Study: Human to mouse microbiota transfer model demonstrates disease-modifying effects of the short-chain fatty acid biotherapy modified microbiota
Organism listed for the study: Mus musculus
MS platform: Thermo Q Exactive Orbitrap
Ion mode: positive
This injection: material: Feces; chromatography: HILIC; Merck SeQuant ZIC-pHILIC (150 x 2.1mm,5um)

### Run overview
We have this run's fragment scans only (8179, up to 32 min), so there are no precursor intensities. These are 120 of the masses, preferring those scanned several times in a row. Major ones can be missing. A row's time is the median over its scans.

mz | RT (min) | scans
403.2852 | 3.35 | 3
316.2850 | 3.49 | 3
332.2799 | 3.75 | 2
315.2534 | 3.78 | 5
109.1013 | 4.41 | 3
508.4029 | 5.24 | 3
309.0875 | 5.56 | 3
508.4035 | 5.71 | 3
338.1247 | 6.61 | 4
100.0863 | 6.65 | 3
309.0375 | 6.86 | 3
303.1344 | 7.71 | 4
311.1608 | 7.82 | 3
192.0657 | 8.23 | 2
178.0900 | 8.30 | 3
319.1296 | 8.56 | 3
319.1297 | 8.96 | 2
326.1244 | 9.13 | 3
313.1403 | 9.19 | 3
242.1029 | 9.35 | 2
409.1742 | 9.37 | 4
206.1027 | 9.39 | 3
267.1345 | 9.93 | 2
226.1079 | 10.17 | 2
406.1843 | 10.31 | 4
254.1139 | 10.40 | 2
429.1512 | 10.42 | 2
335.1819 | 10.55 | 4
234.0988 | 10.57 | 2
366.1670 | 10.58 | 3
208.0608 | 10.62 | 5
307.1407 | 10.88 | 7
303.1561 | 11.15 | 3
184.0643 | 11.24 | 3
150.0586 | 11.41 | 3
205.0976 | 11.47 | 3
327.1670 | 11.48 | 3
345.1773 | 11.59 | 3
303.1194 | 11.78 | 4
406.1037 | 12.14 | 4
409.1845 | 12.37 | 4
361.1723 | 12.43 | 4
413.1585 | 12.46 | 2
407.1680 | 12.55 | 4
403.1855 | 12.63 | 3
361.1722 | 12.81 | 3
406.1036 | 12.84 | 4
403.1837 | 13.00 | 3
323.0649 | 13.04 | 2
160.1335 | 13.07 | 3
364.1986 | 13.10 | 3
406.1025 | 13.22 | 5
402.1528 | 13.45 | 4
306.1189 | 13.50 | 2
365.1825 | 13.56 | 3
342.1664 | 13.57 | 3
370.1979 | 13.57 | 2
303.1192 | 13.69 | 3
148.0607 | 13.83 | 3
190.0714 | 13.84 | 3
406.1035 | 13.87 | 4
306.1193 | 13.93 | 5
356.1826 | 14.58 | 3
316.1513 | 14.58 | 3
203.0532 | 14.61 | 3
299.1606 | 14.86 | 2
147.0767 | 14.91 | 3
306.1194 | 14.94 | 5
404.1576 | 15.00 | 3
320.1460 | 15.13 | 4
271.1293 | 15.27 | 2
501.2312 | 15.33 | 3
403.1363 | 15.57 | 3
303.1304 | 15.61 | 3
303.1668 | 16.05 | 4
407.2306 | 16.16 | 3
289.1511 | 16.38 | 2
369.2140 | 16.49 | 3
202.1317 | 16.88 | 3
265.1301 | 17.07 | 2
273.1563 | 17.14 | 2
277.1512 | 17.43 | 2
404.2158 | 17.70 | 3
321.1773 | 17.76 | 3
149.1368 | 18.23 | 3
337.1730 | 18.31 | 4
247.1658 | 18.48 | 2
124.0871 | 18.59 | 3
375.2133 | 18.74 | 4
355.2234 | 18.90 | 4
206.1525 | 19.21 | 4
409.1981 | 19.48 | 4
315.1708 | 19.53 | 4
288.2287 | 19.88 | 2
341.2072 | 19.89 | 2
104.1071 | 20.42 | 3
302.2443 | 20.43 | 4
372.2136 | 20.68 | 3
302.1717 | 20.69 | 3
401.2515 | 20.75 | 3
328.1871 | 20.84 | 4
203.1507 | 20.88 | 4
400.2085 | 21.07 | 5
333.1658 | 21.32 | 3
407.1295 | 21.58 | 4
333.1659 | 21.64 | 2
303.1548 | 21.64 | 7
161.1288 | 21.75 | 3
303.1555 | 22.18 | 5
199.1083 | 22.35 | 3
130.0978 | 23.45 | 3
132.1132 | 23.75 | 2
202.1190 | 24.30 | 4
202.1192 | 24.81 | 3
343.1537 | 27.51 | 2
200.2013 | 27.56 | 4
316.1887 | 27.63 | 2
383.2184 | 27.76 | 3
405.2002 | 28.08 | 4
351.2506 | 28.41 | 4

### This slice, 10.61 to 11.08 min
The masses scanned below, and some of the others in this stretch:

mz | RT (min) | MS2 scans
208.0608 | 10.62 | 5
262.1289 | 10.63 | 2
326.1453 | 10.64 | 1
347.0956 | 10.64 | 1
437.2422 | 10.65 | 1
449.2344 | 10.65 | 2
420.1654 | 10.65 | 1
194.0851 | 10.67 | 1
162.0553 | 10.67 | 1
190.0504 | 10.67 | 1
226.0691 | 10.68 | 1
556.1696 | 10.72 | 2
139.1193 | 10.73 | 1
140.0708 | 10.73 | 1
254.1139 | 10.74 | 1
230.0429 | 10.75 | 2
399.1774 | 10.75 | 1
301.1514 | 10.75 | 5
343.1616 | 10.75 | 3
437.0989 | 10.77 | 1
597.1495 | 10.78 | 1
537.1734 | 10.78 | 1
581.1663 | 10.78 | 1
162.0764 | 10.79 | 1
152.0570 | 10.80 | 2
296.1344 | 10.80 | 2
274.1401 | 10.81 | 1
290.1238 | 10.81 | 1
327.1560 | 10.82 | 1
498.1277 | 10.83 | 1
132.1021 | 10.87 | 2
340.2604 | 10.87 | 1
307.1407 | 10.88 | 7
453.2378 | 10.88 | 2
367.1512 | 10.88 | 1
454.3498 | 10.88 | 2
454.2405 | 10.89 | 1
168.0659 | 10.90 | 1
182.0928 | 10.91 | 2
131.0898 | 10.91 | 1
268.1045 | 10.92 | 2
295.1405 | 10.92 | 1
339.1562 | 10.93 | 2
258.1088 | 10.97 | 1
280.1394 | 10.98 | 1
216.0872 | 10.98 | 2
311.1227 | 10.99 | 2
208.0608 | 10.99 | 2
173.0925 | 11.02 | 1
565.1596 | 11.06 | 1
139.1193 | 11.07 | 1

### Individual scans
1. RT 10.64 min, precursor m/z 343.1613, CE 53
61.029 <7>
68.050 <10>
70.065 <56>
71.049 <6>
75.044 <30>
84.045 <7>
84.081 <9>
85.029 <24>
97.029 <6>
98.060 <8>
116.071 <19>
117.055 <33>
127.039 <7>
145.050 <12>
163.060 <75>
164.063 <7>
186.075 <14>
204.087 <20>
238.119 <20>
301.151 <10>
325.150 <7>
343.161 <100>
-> Ion formula probably C14H23N4O6+. Another ion of the same compound would help confirm this. (p = 0.76).
Fragment ions: 61.029 = C2H5O2+; 68.050 = C4H6N+; 70.065 = C4H8N+; 71.049 = C4H7O+; 75.044 = C3H7O2+; 84.045 = C4H6NO+; 84.081 = C5H10N+; 85.029 = C4H5O2+; 97.029 = C5H5O2+; 98.060 = C5H8NO+; 116.071 = C5H10NO2+; 117.055 = C5H9O3+; 127.039 = C6H7O3+; 145.050 = C6H9O4+; 163.060 = C6H11O5+; 186.075 = C6H10N4O3+•; 204.087 = C8H14NO5+; 238.119 = C11H16N3O3+; 301.151 = C12H21N4O5+ (C2H2O lost); 325.150 = C14H21N4O5+ (H2O lost); 343.161 = precursor

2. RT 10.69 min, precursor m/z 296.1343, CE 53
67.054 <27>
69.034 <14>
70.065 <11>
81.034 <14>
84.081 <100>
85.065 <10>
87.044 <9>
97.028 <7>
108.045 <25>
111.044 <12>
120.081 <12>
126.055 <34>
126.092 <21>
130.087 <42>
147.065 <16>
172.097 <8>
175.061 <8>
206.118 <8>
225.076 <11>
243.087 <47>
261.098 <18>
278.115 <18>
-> Mass differences fit H2O + NH3 to 261.098. Fragments with one fitting formula: 172.097 C8H14NO3+, 147.065 C6H11O4+, 130.087 C6H12NO2+, 126.092 C7H12NO+, 87.044 C4H7O2+, 85.065 C5H9O+, 84.081 C5H10N+, 81.034 C5H5O+, 70.065 C4H8N+, 69.034 C4H5O+, 67.054 C5H7+.

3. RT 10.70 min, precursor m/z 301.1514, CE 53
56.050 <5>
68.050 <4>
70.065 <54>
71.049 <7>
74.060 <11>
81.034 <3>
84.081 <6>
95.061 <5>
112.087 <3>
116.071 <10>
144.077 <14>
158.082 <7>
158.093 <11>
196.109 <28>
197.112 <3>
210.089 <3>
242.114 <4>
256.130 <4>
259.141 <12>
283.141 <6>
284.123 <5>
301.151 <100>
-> Ion formula C12H21N4O5+; adduct and structure open. (p = 1.00). Likely class: Carboxylic acids and derivatives.
Fragment ions: 56.050 = C3H6N+; 68.050 = C4H6N+; 70.065 = C4H8N+; 71.049 = C4H7O+; 74.060 = C3H8NO+; 81.034 = C5H5O+; 84.081 = C5H10N+; 95.061 = C5H7N2+; 112.087 = C5H10N3+; 116.071 = C5H10NO2+; 144.077 = C5H10N3O2+; 158.082 = C7H12NO3+; 158.093 = C6H12N3O2+; 196.109 = C9H14N3O2+; 242.114 = C10H16N3O4+ (C2H5NO lost); 256.130 = C11H18N3O4+ (CH3NO lost); 259.141 = C10H19N4O4+ (C2H2O lost); 283.141 = C12H19N4O4+ (H2O lost); 301.151 = precursor

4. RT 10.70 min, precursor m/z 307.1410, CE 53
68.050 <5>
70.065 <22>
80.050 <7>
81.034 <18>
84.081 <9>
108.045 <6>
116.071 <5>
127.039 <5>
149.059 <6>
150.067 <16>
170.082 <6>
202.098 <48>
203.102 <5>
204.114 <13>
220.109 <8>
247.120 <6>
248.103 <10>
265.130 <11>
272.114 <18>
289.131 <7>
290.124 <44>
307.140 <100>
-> Likely formula C14H18N4O4 ([M+H]+, ion C14H19N4O4+). (p = 0.98). Likely class: Carboxylic acids and derivatives.
Fragment ions: 68.050 = C4H6N+; 70.065 = C4H8N+; 80.050 = C5H6N+; 81.034 = C5H5O+; 84.081 = C5H10N+; 108.045 = C6H6NO+; 116.071 = C5H10NO2+; 127.039 = C6H7O3+; 150.067 = C7H8N3O+; 170.082 = C8H12NO3+; 202.098 = C11H12N3O+; 204.114 = C11H14N3O+; 220.109 = C11H14N3O2+ (C3H5NO2 lost); 247.120 = C12H15N4O2+ (C2H4O2 lost); 248.103 = C12H14N3O3+ (C2H5NO lost); 265.130 = C12H17N4O3+ (C2H2O lost); 289.131 = C14H17N4O3+ (H2O lost); 307.140 = precursor
Chance of each structure for C14H18N4O4 [M+H]+: CC(=O)NC(CCCNc1nc2ccc(O)cc2[nH]1)C(=O)O (in silico) (0.15); not listed (0.85)

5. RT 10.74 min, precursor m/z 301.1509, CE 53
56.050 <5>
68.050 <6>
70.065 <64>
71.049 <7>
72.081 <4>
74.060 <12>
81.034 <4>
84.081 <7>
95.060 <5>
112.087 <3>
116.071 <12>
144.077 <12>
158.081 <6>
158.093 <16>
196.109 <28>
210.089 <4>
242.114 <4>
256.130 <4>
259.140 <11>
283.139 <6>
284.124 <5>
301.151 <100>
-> Ion formula C12H21N4O5+; adduct and structure open. (p = 1.00). Likely class: Carboxylic acids and derivatives.
Fragment ions: 56.050 = C3H6N+; 68.050 = C4H6N+; 70.065 = C4H8N+; 71.049 = C4H7O+; 72.081 = C4H10N+; 74.060 = C3H8NO+; 81.034 = C5H5O+; 84.081 = C5H10N+; 95.060 = C5H7N2+; 112.087 = C5H10N3+; 116.071 = C5H10NO2+; 144.077 = C5H10N3O2+; 158.081 = C7H12NO3+; 158.093 = C6H12N3O2+; 196.109 = C9H14N3O2+; 242.114 = C10H16N3O4+ (C2H5NO lost); 256.130 = C11H18N3O4+ (CH3NO lost); 259.140 = C10H19N4O4+ (C2H2O lost); 284.124 = C12H18N3O5+ (NH3 lost); 301.151 = precursor

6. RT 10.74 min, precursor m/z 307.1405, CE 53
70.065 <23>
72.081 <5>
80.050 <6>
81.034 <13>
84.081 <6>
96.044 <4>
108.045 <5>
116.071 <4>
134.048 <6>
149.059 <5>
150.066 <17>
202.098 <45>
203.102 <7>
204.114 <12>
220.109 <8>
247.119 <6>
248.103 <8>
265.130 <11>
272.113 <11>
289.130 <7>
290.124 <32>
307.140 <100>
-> Likely formula C14H18N4O4 ([M+H]+, ion C14H19N4O4+). (p = 0.99). Likely class: Carboxylic acids and derivatives.
Fragment ions: 70.065 = C4H8N+; 72.081 = C4H10N+; 80.050 = C5H6N+; 81.034 = C5H5O+; 84.081 = C5H10N+; 96.044 = C5H6NO+; 108.045 = C6H6NO+; 116.071 = C5H10NO2+; 134.048 = C7H6N2O+•; 149.059 = C7H7N3O+•; 150.066 = C7H8N3O+; 202.098 = C11H12N3O+; 204.114 = C11H14N3O+; 220.109 = C11H14N3O2+ (C3H5NO2 lost); 247.119 = C12H15N4O2+ (C2H4O2 lost); 248.103 = C12H14N3O3+ (C2H5NO lost); 265.130 = C12H17N4O3+ (C2H2O lost); 289.130 = C14H17N4O3+ (H2O lost); 307.140 = precursor
Chance of each structure for C14H18N4O4 [M+H]+: CC(=O)NC(CCCNc1nc2ccc(O)cc2[nH]1)C(=O)O (in silico) (0.15); not listed (0.85)

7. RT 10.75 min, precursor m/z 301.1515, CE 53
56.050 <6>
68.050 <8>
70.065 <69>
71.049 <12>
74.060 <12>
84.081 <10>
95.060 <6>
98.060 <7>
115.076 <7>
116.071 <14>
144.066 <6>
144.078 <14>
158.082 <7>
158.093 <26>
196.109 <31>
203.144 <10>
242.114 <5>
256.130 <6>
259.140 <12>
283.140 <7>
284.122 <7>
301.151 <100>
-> Ion formula C12H21N4O5+; adduct and structure open. (p = 1.00). Likely class: Carboxylic acids and derivatives.
Fragment ions: 56.050 = C3H6N+; 68.050 = C4H6N+; 70.065 = C4H8N+; 71.049 = C4H7O+; 74.060 = C3H8NO+; 84.081 = C5H10N+; 95.060 = C5H7N2+; 98.060 = C5H8NO+; 115.076 = C6H11O2+; 116.071 = C5H10NO2+; 144.066 = C6H10NO3+; 144.078 = C5H10N3O2+; 158.082 = C7H12NO3+; 158.093 = C6H12N3O2+; 196.109 = C9H14N3O2+; 242.114 = C10H16N3O4+ (C2H5NO lost); 256.130 = C11H18N3O4+ (CH3NO lost); 259.140 = C10H19N4O4+ (C2H2O lost); 283.140 = C12H19N4O4+ (H2O lost); 301.151 = precursor

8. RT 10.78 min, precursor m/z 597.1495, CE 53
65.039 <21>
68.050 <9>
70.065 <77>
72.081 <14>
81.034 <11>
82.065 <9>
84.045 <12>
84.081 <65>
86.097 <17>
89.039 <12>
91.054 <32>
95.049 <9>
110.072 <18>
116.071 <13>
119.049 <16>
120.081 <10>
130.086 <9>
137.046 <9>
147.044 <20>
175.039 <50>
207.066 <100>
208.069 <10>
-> Fragments with one fitting formula: 137.046 C5H5N4O+, 130.086 C6H12NO2+, 120.081 C8H10N+, 116.071 C5H10NO2+, 110.072 C5H8N3+, 95.049 C6H7O+, 91.054 C7H7+, 89.039 C7H5+, 86.097 C5H12N+, 84.081 C5H10N+, 84.045 C4H6NO+, 82.065 C5H8N+, 81.034 C5H5O+, 72.081 C4H10N+, 70.065 C4H8N+, 68.050 C4H6N+, 65.039 C5H5+.

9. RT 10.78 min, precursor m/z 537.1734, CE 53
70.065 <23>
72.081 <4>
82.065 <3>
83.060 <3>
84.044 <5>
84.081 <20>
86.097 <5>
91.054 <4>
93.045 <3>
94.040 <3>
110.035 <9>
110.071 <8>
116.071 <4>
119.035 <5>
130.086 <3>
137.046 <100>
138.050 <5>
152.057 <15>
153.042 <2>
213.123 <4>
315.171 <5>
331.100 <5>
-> Fragments with one fitting formula: 137.046 C5H5N4O+, 110.071 C5H8N3+, 110.035 C4H4N3O+, 86.097 C5H12N+, 84.081 C5H10N+, 70.065 C4H8N+. Tentative formulas, best first: C25H25N6O8+ 0.36.

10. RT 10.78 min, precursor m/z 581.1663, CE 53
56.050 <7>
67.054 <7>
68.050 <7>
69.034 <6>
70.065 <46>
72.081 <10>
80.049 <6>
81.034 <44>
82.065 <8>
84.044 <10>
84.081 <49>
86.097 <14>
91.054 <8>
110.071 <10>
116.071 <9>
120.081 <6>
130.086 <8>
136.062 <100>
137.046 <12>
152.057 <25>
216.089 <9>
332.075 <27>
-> Fragments with one fitting formula: 137.046 C5H5N4O+, 136.062 C5H6N5+, 130.086 C6H12NO2+, 120.081 C8H10N+, 116.071 C5H10NO2+, 110.071 C5H8N3+, 91.054 C7H7+, 86.097 C5H12N+, 84.081 C5H10N+, 84.044 C4H6NO+, 82.065 C5H8N+, 81.034 C5H5O+, 80.049 C5H6N+, 72.081 C4H10N+, 70.065 C4H8N+, 69.034 C4H5O+, 68.050 C4H6N+, 67.054 C5H7+, 56.050 C3H6N+.

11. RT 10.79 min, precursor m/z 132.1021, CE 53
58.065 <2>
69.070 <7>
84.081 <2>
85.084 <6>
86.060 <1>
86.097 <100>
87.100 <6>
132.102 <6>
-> Ion formula C6H14NO2+; adduct and structure open. (p = 1.00). Likely class: Carboxylic acids and derivatives. May be an in-source fragment.
Fragment ions: 69.070 = C5H9+ (CH5NO2 lost); 86.097 = C5H12N+ (CH2O2 lost); 132.102 = precursor

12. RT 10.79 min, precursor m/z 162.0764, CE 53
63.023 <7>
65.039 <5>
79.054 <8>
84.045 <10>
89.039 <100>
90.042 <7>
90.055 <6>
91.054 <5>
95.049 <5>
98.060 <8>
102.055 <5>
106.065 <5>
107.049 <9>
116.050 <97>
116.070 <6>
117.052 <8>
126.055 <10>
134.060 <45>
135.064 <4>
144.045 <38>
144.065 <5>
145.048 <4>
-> Ion formula C6H12NO4+; adduct and structure open. The spectrum may be mixed.

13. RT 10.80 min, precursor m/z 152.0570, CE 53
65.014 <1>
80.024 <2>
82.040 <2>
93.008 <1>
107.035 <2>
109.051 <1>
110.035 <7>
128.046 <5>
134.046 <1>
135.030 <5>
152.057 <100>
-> Ion formula C5H6N5O+; adduct and structure open. (p = 1.00). Likely class: Imidazopyrimidines.
Fragment ions: 65.014 = C3HN2+ (C2H5N3O lost); 80.024 = C3H2N3+ (C2H4N2O lost); 82.040 = C3H4N3+ (C2H2N2O lost); 93.008 = C4HN2O+ (CH5N3 lost); 107.035 = C4H3N4+ (CH3NO lost); 109.051 = C4H5N4+ (HNCO lost); 110.035 = C4H4N3O+ (CH2N2 lost); 134.046 = C5H4N5+ (H2O lost); 135.030 = C5H3N4O+ (NH3 lost); 152.057 = precursor

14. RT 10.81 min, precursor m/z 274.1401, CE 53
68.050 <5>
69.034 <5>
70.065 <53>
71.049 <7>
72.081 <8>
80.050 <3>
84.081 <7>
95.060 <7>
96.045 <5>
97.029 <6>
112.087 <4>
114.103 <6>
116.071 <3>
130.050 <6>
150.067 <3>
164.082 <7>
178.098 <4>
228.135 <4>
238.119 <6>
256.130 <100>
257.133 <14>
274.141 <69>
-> Ion formula C11H20N3O5+; adduct and structure open. (p = 0.96).
Fragment ions: 68.050 = C4H6N+; 69.034 = C4H5O+; 70.065 = C4H8N+; 71.049 = C4H7O+; 72.081 = C4H10N+; 84.081 = C5H10N+; 95.060 = C5H7N2+; 96.045 = C5H6NO+; 97.029 = C5H5O2+; 114.103 = C5H12N3+; 130.050 = C5H8NO3+; 164.082 = C8H10N3O+; 178.098 = C9H12N3O+; 238.119 = C11H16N3O3+ (2 H2O lost); 256.130 = C11H18N3O4+ (H2O lost); 274.141 = precursor

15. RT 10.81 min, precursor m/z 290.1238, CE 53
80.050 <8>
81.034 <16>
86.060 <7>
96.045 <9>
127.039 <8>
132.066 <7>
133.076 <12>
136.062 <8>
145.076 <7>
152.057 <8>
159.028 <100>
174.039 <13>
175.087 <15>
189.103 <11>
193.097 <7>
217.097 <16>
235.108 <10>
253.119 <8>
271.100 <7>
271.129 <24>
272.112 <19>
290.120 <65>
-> Ion formula probably C12H20NO7+. The call may need more than this one scan.

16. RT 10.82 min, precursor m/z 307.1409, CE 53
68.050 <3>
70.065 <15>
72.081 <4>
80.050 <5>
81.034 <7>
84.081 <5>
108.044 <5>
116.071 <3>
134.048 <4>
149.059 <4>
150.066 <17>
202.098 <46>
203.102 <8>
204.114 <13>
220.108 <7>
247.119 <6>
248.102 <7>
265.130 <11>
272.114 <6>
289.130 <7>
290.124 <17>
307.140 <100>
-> Likely formula C14H18N4O4 ([M+H]+, ion C14H19N4O4+). (p = 0.99). Likely class: Carboxylic acids and derivatives.
Fragment ions: 68.050 = C4H6N+; 70.065 = C4H8N+; 72.081 = C4H10N+; 80.050 = C5H6N+; 81.034 = C5H5O+; 84.081 = C5H10N+; 108.044 = C6H6NO+; 116.071 = C5H10NO2+; 150.066 = C7H8N3O+; 202.098 = C11H12N3O+; 204.114 = C11H14N3O+; 220.108 = C11H14N3O2+ (C3H5NO2 lost); 247.119 = C12H15N4O2+ (C2H4O2 lost); 248.102 = C12H14N3O3+ (C2H5NO lost); 265.130 = C12H17N4O3+ (C2H2O lost); 289.130 = C14H17N4O3+ (H2O lost); 307.140 = precursor
Chance of each structure for C14H18N4O4 [M+H]+: CC(=O)NC(CCCNc1nc2ccc(O)cc2[nH]1)C(=O)O (in silico) (0.15); not listed (0.85)

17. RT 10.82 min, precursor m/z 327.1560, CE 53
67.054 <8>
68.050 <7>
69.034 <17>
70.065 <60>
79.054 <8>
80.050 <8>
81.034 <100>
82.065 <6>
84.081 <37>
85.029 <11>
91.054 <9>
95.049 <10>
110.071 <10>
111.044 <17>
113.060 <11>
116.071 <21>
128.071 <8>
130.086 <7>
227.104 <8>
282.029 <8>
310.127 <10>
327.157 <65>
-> Ion C15H23N2O6+; neutral C15H22N2O6, RDBE 6; structure open.
Fragment ions: 67.054 = C5H7+; 68.050 = C4H6N+; 69.034 = C4H5O+; 70.065 = C4H8N+; 79.054 = C6H7+; 80.050 = C5H6N+; 81.034 = C5H5O+; 82.065 = C5H8N+; 84.081 = C5H10N+; 85.029 = C4H5O2+; 91.054 = C7H7+; 95.049 = C6H7O+; 111.044 = C6H7O2+; 113.060 = C6H9O2+; 116.071 = C5H10NO2+; 128.071 = C6H10NO2+; 130.086 = C6H12NO2+; 327.157 = precursor

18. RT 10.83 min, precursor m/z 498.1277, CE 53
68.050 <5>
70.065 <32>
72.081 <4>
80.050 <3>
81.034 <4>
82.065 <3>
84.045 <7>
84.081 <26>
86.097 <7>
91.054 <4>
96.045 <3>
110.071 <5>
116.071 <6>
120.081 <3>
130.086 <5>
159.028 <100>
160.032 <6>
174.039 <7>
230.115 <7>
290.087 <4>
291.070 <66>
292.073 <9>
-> Fragments with one fitting formula: 116.071 C5H10NO2+, 110.071 C5H8N3+, 86.097 C5H12N+, 84.081 C5H10N+, 84.045 C4H6NO+, 70.065 C4H8N+.

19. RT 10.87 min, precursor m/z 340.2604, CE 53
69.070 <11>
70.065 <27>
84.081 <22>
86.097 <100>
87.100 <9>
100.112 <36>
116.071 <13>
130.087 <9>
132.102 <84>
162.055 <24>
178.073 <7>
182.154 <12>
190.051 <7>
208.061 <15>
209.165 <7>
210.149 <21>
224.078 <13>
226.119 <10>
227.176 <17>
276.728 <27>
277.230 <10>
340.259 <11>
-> Fragments with one fitting formula: 132.102 C6H14NO2+, 130.087 C6H12NO2+, 116.071 C5H10NO2+, 100.112 C6H14N+, 86.097 C5H12N+, 84.081 C5H10N+, 70.065 C4H8N+, 69.070 C5H9+. Tentative formulas, best first: C18H34N3O3+ 0.41. The spectrum may be mixed.

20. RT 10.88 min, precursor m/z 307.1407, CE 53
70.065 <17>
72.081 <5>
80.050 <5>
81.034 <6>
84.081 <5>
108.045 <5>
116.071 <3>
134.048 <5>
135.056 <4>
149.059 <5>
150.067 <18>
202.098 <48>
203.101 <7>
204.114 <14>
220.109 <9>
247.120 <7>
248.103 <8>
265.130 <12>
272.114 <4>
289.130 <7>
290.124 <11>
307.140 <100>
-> Likely formula C14H18N4O4 ([M+H]+, ion C14H19N4O4+). (p = 0.99). Likely class: Carboxylic acids and derivatives.
Fragment ions: 70.065 = C4H8N+; 72.081 = C4H10N+; 80.050 = C5H6N+; 81.034 = C5H5O+; 84.081 = C5H10N+; 108.045 = C6H6NO+; 116.071 = C5H10NO2+; 134.048 = C7H6N2O+•; 135.056 = C7H7N2O+; 150.067 = C7H8N3O+; 202.098 = C11H12N3O+; 204.114 = C11H14N3O+; 220.109 = C11H14N3O2+ (C3H5NO2 lost); 247.120 = C12H15N4O2+ (C2H4O2 lost); 248.103 = C12H14N3O3+ (C2H5NO lost); 265.130 = C12H17N4O3+ (C2H2O lost); 289.130 = C14H17N4O3+ (H2O lost); 307.140 = precursor
Chance of each structure for C14H18N4O4 [M+H]+: CC(=O)NC(CCCNc1nc2ccc(O)cc2[nH]1)C(=O)O (in silico) (0.15); not listed (0.85)

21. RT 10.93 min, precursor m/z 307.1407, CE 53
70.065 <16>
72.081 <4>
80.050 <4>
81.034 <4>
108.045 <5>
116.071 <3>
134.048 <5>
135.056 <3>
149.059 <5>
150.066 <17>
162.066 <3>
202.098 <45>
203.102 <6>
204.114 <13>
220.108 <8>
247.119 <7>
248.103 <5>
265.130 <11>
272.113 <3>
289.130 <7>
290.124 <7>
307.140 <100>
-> Likely formula C14H18N4O4 ([M+H]+, ion C14H19N4O4+). (p = 0.99). Likely class: Carboxylic acids and derivatives.
Fragment ions: 70.065 = C4H8N+; 72.081 = C4H10N+; 80.050 = C5H6N+; 81.034 = C5H5O+; 108.045 = C6H6NO+; 116.071 = C5H10NO2+; 134.048 = C7H6N2O+•; 135.056 = C7H7N2O+; 149.059 = C7H7N3O+•; 150.066 = C7H8N3O+; 162.066 = C8H8N3O+; 202.098 = C11H12N3O+; 204.114 = C11H14N3O+; 220.108 = C11H14N3O2+ (C3H5NO2 lost); 247.119 = C12H15N4O2+ (C2H4O2 lost); 248.103 = C12H14N3O3+ (C2H5NO lost); 265.130 = C12H17N4O3+ (C2H2O lost); 289.130 = C14H17N4O3+ (H2O lost); 307.140 = precursor
Chance of each structure for C14H18N4O4 [M+H]+: CC(=O)NC(CCCNc1nc2ccc(O)cc2[nH]1)C(=O)O (in silico) (0.15); not listed (0.85)

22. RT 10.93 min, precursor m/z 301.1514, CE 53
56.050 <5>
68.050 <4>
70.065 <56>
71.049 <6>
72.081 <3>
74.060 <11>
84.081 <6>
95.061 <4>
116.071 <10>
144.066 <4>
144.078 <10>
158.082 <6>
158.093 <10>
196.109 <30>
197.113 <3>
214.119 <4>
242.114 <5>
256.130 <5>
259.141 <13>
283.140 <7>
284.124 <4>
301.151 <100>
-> Likely formula C12H20N4O5 ([M+H]+, ion C12H21N4O5+). (p = 0.87). Likely class: Carboxylic acids and derivatives.
Fragment ions: 56.050 = C3H6N+; 68.050 = C4H6N+; 70.065 = C4H8N+; 71.049 = C4H7O+; 72.081 = C4H10N+; 74.060 = C3H8NO+; 84.081 = C5H10N+; 95.061 = C5H7N2+; 116.071 = C5H10NO2+; 144.066 = C6H10NO3+; 144.078 = C5H10N3O2+; 158.082 = C7H12NO3+; 158.093 = C6H12N3O2+; 196.109 = C9H14N3O2+; 214.119 = C9H16N3O3+ (C3H5NO2 lost); 242.114 = C10H16N3O4+ (C2H5NO lost); 256.130 = C11H18N3O4+ (CH3NO lost); 259.141 = C10H19N4O4+ (C2H2O lost); 283.140 = C12H19N4O4+ (H2O lost); 284.124 = C12H18N3O5+ (NH3 lost); 301.151 = precursor

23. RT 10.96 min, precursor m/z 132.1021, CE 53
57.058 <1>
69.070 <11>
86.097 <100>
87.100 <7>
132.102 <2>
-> [M+H]+ of C6H13NO2; probably Isoleucine, CCC(C)C(N)C(=O)O or a near isomer. (p = 0.83). Likely class: Carboxylic acids and derivatives.
Fragment ions: 69.070 = C5H9+ (CH5NO2 lost); 86.097 = C5H12N+ (CH2O2 lost); 132.102 = precursor

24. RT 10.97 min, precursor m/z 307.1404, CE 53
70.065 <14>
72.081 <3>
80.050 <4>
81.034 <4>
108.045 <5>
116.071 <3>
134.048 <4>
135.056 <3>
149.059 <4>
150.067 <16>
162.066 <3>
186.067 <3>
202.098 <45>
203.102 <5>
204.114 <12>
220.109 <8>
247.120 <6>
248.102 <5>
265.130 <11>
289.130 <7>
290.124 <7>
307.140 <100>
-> Likely formula C14H18N4O4 ([M+H]+, ion C14H19N4O4+). (p = 0.98). Likely class: Carboxylic acids and derivatives.
Fragment ions: 70.065 = C4H8N+; 72.081 = C4H10N+; 80.050 = C5H6N+; 81.034 = C5H5O+; 108.045 = C6H6NO+; 116.071 = C5H10NO2+; 135.056 = C7H7N2O+; 150.067 = C7H8N3O+; 162.066 = C8H8N3O+; 186.067 = C10H8N3O+; 202.098 = C11H12N3O+; 204.114 = C11H14N3O+; 220.109 = C11H14N3O2+ (C3H5NO2 lost); 247.120 = C12H15N4O2+ (C2H4O2 lost); 265.130 = C12H17N4O3+ (C2H2O lost); 289.130 = C14H17N4O3+ (H2O lost); 307.140 = precursor
Chance of each structure for C14H18N4O4 [M+H]+: CC(=O)NC(CCCNc1nc2ccc(O)cc2[nH]1)C(=O)O (in silico) (0.15); not listed (0.85)

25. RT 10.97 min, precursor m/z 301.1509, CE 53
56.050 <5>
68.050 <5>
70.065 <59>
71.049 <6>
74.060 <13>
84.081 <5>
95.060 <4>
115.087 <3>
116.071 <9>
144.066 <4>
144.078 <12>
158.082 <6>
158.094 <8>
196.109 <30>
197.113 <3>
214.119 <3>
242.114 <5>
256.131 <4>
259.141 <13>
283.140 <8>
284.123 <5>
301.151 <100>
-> Likely formula C12H20N4O5 ([M+H]+, ion C12H21N4O5+). (p = 0.87). Likely class: Carboxylic acids and derivatives.
Fragment ions: 56.050 = C3H6N+; 68.050 = C4H6N+; 70.065 = C4H8N+; 71.049 = C4H7O+; 74.060 = C3H8NO+; 84.081 = C5H10N+; 95.060 = C5H7N2+; 115.087 = C5H11N2O+; 116.071 = C5H10NO2+; 144.066 = C6H10NO3+; 144.078 = C5H10N3O2+; 158.082 = C7H12NO3+; 196.109 = C9H14N3O2+; 214.119 = C9H16N3O3+ (C3H5NO2 lost); 242.114 = C10H16N3O4+ (C2H5NO lost); 259.141 = C10H19N4O4+ (C2H2O lost); 283.140 = C12H19N4O4+ (H2O lost); 301.151 = precursor

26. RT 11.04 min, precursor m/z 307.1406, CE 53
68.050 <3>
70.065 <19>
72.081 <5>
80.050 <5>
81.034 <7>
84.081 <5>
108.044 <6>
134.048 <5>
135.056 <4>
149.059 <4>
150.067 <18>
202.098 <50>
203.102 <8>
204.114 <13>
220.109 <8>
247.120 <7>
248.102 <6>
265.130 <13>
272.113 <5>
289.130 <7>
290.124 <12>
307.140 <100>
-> Likely formula C14H18N4O4 ([M+H]+, ion C14H19N4O4+). (p = 0.99). Likely class: Carboxylic acids and derivatives.
Fragment ions: 68.050 = C4H6N+; 70.065 = C4H8N+; 72.081 = C4H10N+; 80.050 = C5H6N+; 81.034 = C5H5O+; 84.081 = C5H10N+; 108.044 = C6H6NO+; 134.048 = C7H6N2O+•; 135.056 = C7H7N2O+; 150.067 = C7H8N3O+; 202.098 = C11H12N3O+; 204.114 = C11H14N3O+; 220.109 = C11H14N3O2+ (C3H5NO2 lost); 247.120 = C12H15N4O2+ (C2H4O2 lost); 248.102 = C12H14N3O3+ (C2H5NO lost); 265.130 = C12H17N4O3+ (C2H2O lost); 289.130 = C14H17N4O3+ (H2O lost); 307.140 = precursor
Chance of each structure for C14H18N4O4 [M+H]+: CC(=O)NC(CCCNc1nc2ccc(O)cc2[nH]1)C(=O)O (in silico) (0.15); not listed (0.85)

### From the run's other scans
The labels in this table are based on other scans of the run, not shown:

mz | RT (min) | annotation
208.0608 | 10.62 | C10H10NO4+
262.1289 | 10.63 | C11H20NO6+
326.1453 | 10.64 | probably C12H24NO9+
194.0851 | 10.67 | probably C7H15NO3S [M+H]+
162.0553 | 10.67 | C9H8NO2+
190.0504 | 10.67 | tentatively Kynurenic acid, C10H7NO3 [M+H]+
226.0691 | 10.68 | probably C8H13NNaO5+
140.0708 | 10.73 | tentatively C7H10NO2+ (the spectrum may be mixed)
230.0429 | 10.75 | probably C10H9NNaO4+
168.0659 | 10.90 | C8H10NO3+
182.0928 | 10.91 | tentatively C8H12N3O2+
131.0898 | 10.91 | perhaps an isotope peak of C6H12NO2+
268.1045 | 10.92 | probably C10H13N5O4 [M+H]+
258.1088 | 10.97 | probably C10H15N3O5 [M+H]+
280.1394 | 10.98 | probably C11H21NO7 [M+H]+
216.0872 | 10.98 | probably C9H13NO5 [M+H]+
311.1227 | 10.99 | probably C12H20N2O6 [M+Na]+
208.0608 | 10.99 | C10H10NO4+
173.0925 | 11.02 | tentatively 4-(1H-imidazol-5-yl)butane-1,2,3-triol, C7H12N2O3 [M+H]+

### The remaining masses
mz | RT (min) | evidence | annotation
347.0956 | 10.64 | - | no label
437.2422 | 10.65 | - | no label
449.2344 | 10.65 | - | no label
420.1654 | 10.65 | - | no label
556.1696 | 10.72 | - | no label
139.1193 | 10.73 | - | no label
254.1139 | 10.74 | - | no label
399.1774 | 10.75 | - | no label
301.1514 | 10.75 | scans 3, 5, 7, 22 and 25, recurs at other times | probably C12H20N4O5 [M+H]+ (perhaps background, or a peak's tail)
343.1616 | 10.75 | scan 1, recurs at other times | tentatively C14H23N4O6+ (perhaps background, or a peak's tail)
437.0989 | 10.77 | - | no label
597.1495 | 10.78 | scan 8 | no label
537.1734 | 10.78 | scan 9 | no label
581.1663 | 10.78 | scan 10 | no label
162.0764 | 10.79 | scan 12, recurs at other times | probably C6H12NO4+ (the spectrum may be mixed) (perhaps background, or a peak's tail)
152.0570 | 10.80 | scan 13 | C5H6N5O+
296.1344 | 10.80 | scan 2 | no label
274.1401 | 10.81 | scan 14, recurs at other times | C11H20N3O5+ (perhaps background, or a peak's tail)
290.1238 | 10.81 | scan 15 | tentatively C12H20NO7+
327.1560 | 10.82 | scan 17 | C15H23N2O6+
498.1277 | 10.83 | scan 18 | no label
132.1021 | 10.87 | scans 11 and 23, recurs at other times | likely Isoleucine or an isomer, C6H13NO2 [M+H]+ (perhaps background, or a peak's tail)
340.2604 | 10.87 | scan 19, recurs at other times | no label (perhaps background, or a peak's tail)
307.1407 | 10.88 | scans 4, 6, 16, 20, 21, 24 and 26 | probably C14H18N4O4 [M+H]+
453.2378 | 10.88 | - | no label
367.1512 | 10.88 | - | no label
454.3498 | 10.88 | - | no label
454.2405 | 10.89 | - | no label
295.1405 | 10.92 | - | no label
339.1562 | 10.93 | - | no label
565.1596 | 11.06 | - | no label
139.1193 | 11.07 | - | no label